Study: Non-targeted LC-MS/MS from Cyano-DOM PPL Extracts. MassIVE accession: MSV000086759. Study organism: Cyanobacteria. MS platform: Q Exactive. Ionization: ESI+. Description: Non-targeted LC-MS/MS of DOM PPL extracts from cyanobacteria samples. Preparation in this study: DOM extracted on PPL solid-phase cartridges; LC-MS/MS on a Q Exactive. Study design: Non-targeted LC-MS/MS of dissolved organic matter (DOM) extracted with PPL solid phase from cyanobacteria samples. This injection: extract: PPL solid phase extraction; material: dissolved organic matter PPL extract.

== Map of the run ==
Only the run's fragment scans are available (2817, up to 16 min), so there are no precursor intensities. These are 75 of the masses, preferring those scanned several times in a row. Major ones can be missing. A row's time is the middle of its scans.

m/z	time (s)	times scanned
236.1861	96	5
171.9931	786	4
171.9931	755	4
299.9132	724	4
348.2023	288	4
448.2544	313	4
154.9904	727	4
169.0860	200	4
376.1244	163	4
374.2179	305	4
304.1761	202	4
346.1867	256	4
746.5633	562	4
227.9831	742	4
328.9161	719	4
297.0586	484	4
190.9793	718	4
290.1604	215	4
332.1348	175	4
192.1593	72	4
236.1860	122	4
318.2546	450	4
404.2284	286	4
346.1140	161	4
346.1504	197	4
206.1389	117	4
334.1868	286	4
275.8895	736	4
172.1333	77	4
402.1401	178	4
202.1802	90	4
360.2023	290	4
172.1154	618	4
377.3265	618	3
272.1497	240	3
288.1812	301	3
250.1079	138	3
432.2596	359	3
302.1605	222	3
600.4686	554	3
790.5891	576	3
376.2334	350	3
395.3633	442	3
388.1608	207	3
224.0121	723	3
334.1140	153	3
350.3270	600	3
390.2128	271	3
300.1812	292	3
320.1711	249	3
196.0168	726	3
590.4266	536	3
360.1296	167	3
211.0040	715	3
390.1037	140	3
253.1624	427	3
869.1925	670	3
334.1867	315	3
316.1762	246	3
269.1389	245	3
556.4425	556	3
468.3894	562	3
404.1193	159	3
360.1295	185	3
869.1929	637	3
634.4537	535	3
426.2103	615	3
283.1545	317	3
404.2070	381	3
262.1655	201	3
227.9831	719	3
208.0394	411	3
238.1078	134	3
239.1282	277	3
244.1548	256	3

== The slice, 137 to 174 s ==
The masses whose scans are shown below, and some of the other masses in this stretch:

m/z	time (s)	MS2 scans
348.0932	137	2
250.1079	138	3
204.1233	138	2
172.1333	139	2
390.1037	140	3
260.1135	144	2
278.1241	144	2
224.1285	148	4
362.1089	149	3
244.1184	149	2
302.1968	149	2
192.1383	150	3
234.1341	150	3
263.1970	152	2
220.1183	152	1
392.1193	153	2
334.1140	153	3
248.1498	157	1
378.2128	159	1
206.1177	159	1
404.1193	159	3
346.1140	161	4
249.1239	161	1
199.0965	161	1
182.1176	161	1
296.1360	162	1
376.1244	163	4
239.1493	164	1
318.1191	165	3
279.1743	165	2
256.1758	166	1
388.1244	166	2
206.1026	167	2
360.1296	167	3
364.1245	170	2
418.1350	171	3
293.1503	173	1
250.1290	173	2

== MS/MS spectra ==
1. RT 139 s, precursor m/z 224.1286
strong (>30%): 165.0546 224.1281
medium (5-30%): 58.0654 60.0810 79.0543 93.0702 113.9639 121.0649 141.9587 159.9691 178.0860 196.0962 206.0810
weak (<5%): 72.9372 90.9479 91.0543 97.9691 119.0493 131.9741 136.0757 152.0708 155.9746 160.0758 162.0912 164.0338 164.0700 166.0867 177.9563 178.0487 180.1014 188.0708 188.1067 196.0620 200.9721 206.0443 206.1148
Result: Ion formula C12H18NO3+; adduct and structure open.
Fragment ions:
  224.1281: C12H18NO3+ precursor
  196.0962: C10H14NO3+
  180.1014: C10H14NO2+
  178.0860: C10H12NO2+
  165.0546: C9H9O3+
  164.0700: C9H10NO2+
  162.0912: C10H12NO+
  136.0757: C8H10NO+
  121.0649: C8H9O+
  119.0493: C8H7O+
  93.0702: C7H9+
  91.0543: C7H7+
  79.0543: C6H7+
  60.0810: C3H10N+
  58.0654: C3H8N+

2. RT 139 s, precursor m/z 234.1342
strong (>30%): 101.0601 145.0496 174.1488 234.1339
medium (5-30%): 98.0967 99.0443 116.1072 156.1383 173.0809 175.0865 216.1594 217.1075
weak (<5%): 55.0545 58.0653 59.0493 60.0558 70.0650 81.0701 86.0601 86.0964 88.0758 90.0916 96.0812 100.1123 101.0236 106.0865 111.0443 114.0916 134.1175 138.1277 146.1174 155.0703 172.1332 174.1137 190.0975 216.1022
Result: Ion formula C10H20NO5+; adduct and structure open.
Fragment ions:
  234.1339: C10H20NO5+ precursor
  217.1075: C10H17O5+
  173.0809: C8H13O4+
  156.1383: C9H18NO+
  145.0496: C6H9O4+
  116.1072: C6H14NO+
  114.0916: C6H12NO+
  101.0601: C5H9O2+
  99.0443: C5H7O2+
  98.0967: C6H12N+
  90.0916: C4H12NO+
  59.0493: C3H7O+

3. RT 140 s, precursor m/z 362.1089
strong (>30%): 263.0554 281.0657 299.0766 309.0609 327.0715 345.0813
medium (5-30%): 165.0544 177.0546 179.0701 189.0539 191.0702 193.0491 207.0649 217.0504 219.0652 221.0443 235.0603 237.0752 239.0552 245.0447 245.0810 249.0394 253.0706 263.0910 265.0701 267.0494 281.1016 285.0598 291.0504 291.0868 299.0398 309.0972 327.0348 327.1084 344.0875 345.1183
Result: Likely formula C14H16O10 ([M+NH4]+, ion C14H20NO10+).
Fragment ions:
  345.0813: C14H17O10+
  327.0715: C14H15O9+
  309.0609: C14H13O8+
  299.0766: C13H15O8+
  299.0398: C12H11O9+
  291.0504: C14H11O7+
  285.0598: C12H13O8+
  281.0657: C13H13O7+
  267.0494: C12H11O7+
  265.0701: C13H13O6+
  263.0554: C13H11O6+
  253.0706: C12H13O6+
  249.0394: C12H9O6+
  245.0447: C13H9O5+
  239.0552: C11H11O6+
  237.0752: C12H13O5+
  235.0603: C12H11O5+
  221.0443: C11H9O5+
  219.0652: C12H11O4+
  217.0504: C12H9O4+
  207.0649: C11H11O4+
  193.0491: C10H9O4+
  191.0702: C11H11O3+
  189.0539: C11H9O3+
  179.0701: C10H11O3+
  177.0546: C10H9O3+
  165.0544: C9H9O3+

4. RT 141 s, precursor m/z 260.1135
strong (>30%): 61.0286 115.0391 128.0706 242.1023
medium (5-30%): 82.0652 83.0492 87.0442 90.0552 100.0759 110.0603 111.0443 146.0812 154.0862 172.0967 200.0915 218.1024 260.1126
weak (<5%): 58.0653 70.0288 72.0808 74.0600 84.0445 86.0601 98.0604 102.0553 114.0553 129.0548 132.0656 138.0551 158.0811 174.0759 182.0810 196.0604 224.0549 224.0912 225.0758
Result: Ion formula C11H18NO6+; adduct and structure open.
Fragment ions:
  260.1126: C11H18NO6+ precursor
  242.1023: C11H16NO5+
  218.1024: C9H16NO5+
  200.0915: C9H14NO4+
  182.0810: C9H12NO3+
  172.0967: C8H14NO3+
  154.0862: C8H12NO2+
  146.0812: C6H12NO3+
  128.0706: C6H10NO2+
  115.0391: C5H7O3+
  111.0443: C6H7O2+
  110.0603: C6H8NO+
  102.0553: C4H8NO2+
  100.0759: C5H10NO+
  90.0552: C3H8NO2+
  87.0442: C4H7O2+
  84.0445: C4H6NO+
  83.0492: C5H7O+
  82.0652: C5H8N+
  61.0286: C2H5O2+

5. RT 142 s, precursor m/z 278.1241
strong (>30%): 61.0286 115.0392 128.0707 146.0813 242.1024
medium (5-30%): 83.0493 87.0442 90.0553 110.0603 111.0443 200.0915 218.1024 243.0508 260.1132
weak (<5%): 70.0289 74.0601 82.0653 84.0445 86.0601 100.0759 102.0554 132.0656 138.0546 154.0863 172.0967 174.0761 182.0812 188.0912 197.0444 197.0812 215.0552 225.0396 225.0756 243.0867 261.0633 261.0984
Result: Likely formula C11H19NO7 ([M+H]+, ion C11H20NO7+).
Fragment ions:
  260.1132: C11H18NO6+
  242.1024: C11H16NO5+
  218.1024: C9H16NO5+
  200.0915: C9H14NO4+
  197.0444: C9H9O5+
  182.0812: C9H12NO3+
  154.0863: C8H12NO2+
  146.0813: C6H12NO3+
  128.0707: C6H10NO2+
  115.0392: C5H7O3+
  111.0443: C6H7O2+
  110.0603: C6H8NO+
  100.0759: C5H10NO+
  90.0553: C3H8NO2+
  87.0442: C4H7O2+
  83.0493: C5H7O+
  61.0286: C2H5O2+

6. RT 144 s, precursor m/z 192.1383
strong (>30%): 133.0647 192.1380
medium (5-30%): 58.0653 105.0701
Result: Ion formula C12H18NO+; adduct and structure open.
Fragment ions:
  192.1380: C12H18NO+ precursor
  133.0647: C9H9O+
  105.0701: C8H9+
  58.0653: C3H8N+

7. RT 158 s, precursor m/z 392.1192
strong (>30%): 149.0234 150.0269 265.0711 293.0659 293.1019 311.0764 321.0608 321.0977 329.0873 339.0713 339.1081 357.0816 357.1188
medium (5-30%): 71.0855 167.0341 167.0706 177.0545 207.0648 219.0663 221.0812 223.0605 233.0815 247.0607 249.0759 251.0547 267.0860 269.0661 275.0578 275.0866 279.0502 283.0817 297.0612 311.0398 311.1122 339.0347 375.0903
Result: Likely formula C15H18O11 ([M+NH4]+, ion C15H22NO11+).
Fragment ions:
  357.0816: C15H17O10+
  339.0713: C15H15O9+
  329.0873: C14H17O9+
  321.0608: C15H13O8+
  311.0764: C14H15O8+
  311.0398: C13H11O9+
  297.0612: C13H13O8+
  293.0659: C14H13O7+
  283.0817: C13H15O7+
  279.0502: C13H11O7+
  269.0661: C12H13O7+
  267.0860: C13H15O6+
  265.0711: C13H13O6+
  251.0547: C12H11O6+
  249.0759: C13H13O5+
  247.0607: C13H11O5+
  233.0815: C13H13O4+
  223.0605: C11H11O5+
  221.0812: C12H13O4+
  219.0663: C12H11O4+
  207.0648: C11H11O4+
  177.0545: C10H9O3+
  167.0706: C9H11O3+
  167.0341: C8H7O4+
  149.0234: C8H5O3+
  71.0855: C5H11+

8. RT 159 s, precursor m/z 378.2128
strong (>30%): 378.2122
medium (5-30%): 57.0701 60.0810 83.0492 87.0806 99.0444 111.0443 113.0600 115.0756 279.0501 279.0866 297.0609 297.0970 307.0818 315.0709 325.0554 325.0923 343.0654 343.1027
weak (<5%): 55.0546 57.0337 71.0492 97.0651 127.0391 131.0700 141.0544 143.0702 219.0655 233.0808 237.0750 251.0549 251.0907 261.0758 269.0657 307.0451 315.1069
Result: Tentative composition C17H32NO8+.
Fragment ions:
  378.2122: C17H32NO8+ precursor
  143.0702: C7H11O3+
  141.0544: C7H9O3+
  131.0700: C6H11O3+
  127.0391: C6H7O3+
  115.0756: C6H11O2+
  113.0600: C6H9O2+
  111.0443: C6H7O2+
  99.0444: C5H7O2+
  97.0651: C6H9O+
  87.0806: C5H11O+
  83.0492: C5H7O+
  71.0492: C4H7O+
  60.0810: C3H10N+
  57.0701: C4H9+
  57.0337: C3H5O+
  55.0546: C4H7+

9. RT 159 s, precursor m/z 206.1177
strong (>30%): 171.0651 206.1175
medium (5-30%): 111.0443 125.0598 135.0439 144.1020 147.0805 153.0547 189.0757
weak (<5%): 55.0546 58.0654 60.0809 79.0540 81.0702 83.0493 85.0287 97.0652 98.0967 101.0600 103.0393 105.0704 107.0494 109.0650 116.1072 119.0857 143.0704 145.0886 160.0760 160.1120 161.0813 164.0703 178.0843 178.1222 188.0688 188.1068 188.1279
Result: Tentative composition C12H16NO2+. This spectrum alone may not be enough to confirm it.

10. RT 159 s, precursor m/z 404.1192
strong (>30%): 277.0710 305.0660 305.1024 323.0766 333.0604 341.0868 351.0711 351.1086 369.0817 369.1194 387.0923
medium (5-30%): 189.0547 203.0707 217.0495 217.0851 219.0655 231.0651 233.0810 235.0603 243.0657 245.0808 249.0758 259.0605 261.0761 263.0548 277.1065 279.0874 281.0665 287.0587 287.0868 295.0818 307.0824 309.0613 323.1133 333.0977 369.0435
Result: Likely formula C16H18O11 ([M+NH4]+, ion C16H22NO11+).
Fragment ions:
  387.0923: C16H19O11+
  369.0817: C16H17O10+
  351.0711: C16H15O9+
  341.0868: C15H17O9+
  333.0604: C16H13O8+
  323.0766: C15H15O8+
  309.0613: C14H13O8+
  307.0824: C15H15O7+
  305.0660: C15H13O7+
  295.0818: C14H15O7+
  281.0665: C13H13O7+
  279.0874: C14H15O6+
  277.1065: C15H17O5+
  277.0710: C14H13O6+
  263.0548: C13H11O6+
  261.0761: C14H13O5+
  259.0605: C14H11O5+
  249.0758: C13H13O5+
  245.0808: C14H13O4+
  243.0657: C14H11O4+
  235.0603: C12H11O5+
  233.0810: C13H13O4+
  231.0651: C13H11O4+
  219.0655: C12H11O4+
  217.0851: C13H13O3+
  217.0495: C12H9O4+
  203.0707: C12H11O3+
  189.0547: C11H9O3+

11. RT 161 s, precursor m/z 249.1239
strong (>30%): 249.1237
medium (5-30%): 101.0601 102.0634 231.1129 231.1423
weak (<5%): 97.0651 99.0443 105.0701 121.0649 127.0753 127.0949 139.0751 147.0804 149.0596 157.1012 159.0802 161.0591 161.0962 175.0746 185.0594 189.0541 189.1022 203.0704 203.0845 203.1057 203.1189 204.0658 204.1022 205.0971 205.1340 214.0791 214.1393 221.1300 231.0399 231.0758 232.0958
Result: Tentative composition C13H17N2O3+.

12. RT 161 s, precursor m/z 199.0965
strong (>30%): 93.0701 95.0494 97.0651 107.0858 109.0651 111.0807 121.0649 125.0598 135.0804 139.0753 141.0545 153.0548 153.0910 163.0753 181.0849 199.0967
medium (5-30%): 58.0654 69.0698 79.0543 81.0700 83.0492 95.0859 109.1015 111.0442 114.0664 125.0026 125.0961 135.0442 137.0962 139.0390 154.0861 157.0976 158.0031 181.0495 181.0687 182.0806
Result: Likely formula C10H14O4 ([M+H]+, ion C10H15O4+).
Fragment ions:
  199.0967: C10H15O4+ precursor
  163.0753: C10H11O2+
  153.0910: C9H13O2+
  153.0548: C8H9O3+
  141.0545: C7H9O3+
  139.0753: C8H11O2+
  139.0390: C7H7O3+
  137.0962: C9H13O+
  135.0804: C9H11O+
  135.0442: C8H7O2+
  125.0961: C8H13O+
  125.0598: C7H9O2+
  121.0649: C8H9O+
  111.0807: C7H11O+
  111.0442: C6H7O2+
  109.1015: C8H13+
  109.0651: C7H9O+
  107.0858: C8H11+
  97.0651: C6H9O+
  95.0859: C7H11+
  95.0494: C6H7O+
  93.0701: C7H9+
  83.0492: C5H7O+
  81.0700: C6H9+
  79.0543: C6H7+
  69.0698: C5H9+

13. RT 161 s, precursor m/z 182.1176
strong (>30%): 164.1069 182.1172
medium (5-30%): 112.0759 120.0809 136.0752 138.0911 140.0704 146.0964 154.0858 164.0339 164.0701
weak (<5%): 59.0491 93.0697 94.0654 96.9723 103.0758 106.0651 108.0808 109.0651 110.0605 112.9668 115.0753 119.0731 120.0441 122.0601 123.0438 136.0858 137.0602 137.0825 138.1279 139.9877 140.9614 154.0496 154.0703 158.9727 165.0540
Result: [M+H]+ of C10H15NO2; a weak lead is N-Phenyldiethanolamine, OCCN(CCO)c1ccccc1 or something close to it.
Possible structures for C10H15NO2 [M+H]+ (probability):
  N-Phenyldiethanolamine, OCCN(CCO)c1ccccc1 0.13
  none of these 0.87
Fragment ions:
  182.1172: C10H16NO2+ precursor
  164.1069: C10H14NO+
  154.0858: C8H12NO2+
  146.0964: C10H12N+
  140.0704: C7H10NO2+
  138.1279: C9H16N+
  138.0911: C8H12NO+
  137.0602: C8H9O2+
  136.0752: C8H10NO+
  123.0438: C7H7O2+
  122.0601: C7H8NO+
  120.0809: C8H10N+
  120.0441: C7H6NO+
  119.0731: C8H9N+•
  115.0753: C6H11O2+
  112.0759: C6H10NO+
  110.0605: C6H8NO+
  109.0651: C7H9O+
  108.0808: C7H10N+
  106.0651: C7H8N+
  103.0758: C5H11O2+
  94.0654: C6H8N+
  93.0697: C7H9+
  59.0491: C3H7O+

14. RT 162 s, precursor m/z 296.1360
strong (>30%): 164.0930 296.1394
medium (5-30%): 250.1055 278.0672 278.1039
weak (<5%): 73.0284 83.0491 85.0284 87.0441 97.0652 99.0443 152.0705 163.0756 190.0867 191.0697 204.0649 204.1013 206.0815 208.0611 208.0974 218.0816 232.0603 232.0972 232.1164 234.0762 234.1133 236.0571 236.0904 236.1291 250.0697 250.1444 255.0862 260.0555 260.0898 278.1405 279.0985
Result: Likely formula C12H17N5O4 ([M+H]+, ion C12H18N5O4+).
Possible structures for C12H17N5O4 [M+H]+ (probability):
  N6,N6-Dimethyladenosine, CN(C)c1ncnc2c1ncn2C1OC(CO)C(O)C1O 0.11
  n6-ethyladenosine, CCNc1ncnc2c1ncn2C1OC(CO)C(O)C1O 0.07
  none of these 0.82
Fragment ions:
  164.0930: C7H10N5+

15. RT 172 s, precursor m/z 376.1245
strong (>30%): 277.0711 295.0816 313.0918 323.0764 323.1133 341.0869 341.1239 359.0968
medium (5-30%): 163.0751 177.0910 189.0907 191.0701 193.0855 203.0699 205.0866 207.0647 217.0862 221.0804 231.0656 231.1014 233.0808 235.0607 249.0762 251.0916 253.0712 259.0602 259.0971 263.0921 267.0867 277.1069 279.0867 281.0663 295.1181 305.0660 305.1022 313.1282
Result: Likely formula C15H18O10 ([M+NH4]+, ion C15H22NO10+).
Fragment ions:
  359.0968: C15H19O10+
  341.0869: C15H17O9+
  323.0764: C15H15O8+
  313.0918: C14H17O8+
  305.0660: C15H13O7+
  295.0816: C14H15O7+
  281.0663: C13H13O7+
  279.0867: C14H15O6+
  277.0711: C14H13O6+
  267.0867: C13H15O6+
  263.0921: C14H15O5+
  259.0602: C14H11O5+
  253.0712: C12H13O6+
  251.0916: C13H15O5+
  249.0762: C13H13O5+
  235.0607: C12H11O5+
  233.0808: C13H13O4+
  231.1014: C14H15O3+
  231.0656: C13H11O4+
  221.0804: C12H13O4+
  217.0862: C13H13O3+
  207.0647: C11H11O4+
  205.0866: C12H13O3+
  203.0699: C12H11O3+
  193.0855: C11H13O3+
  191.0701: C11H11O3+
  189.0907: C12H13O2+
  177.0910: C11H13O2+
  163.0751: C10H11O2+

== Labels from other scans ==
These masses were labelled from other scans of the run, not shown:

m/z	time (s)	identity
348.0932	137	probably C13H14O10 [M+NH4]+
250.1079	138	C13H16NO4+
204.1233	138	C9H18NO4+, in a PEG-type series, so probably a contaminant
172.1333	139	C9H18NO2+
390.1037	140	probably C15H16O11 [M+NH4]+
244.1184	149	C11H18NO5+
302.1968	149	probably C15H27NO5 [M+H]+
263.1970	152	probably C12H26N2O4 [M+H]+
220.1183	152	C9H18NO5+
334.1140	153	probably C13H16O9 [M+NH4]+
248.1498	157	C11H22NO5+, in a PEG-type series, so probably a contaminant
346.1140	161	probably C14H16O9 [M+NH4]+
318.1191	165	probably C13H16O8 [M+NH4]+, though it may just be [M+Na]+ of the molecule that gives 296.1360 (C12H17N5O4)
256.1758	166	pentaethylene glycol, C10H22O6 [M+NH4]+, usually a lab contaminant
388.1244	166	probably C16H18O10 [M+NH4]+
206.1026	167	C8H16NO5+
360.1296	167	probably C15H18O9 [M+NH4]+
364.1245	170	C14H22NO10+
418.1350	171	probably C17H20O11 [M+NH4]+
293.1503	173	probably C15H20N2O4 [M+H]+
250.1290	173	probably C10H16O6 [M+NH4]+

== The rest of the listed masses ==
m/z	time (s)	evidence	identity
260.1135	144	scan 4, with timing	probably [M+H-H2O]+ of the molecule that gives 278.1241 (C11H19NO7)
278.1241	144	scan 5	probably C11H19NO7 [M+H]+
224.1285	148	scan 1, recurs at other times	C12H18NO3+ (perhaps background, or a peak's tail)
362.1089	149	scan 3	probably C14H16O10 [M+NH4]+
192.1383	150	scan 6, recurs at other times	C12H18NO+ (perhaps background, or a peak's tail)
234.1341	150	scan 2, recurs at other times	C10H20NO5+ (perhaps background, or a peak's tail)
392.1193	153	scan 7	probably C15H18O11 [M+NH4]+
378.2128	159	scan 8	tentatively C17H32NO8+
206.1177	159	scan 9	tentatively C12H16NO2+
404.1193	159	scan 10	probably C16H18O11 [M+NH4]+
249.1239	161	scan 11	tentatively C13H17N2O3+
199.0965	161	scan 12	probably C10H14O4 [M+H]+
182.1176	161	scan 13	tentatively N-Phenyldiethanolamine or an isomer, C10H15NO2 [M+H]+, usually a lab contaminant
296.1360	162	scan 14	probably C12H17N5O4 [M+H]+
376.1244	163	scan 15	probably C15H18O10 [M+NH4]+
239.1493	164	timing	probably [M+H]+ of the molecule that gives 256.1758 (pentaethylene glycol), usually a lab contaminant
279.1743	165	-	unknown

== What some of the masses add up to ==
- At 144 s, 2 masses probably come from one molecule, C11H19NO7: 278.1241 [M+H]+ and 260.1135 [M+H-H2O]+.
- At 166 s, 2 masses probably come from one molecule, pentaethylene glycol (C10H22O6), usually a lab contaminant: 256.1758 [M+NH4]+ and 239.1493 [M+H]+.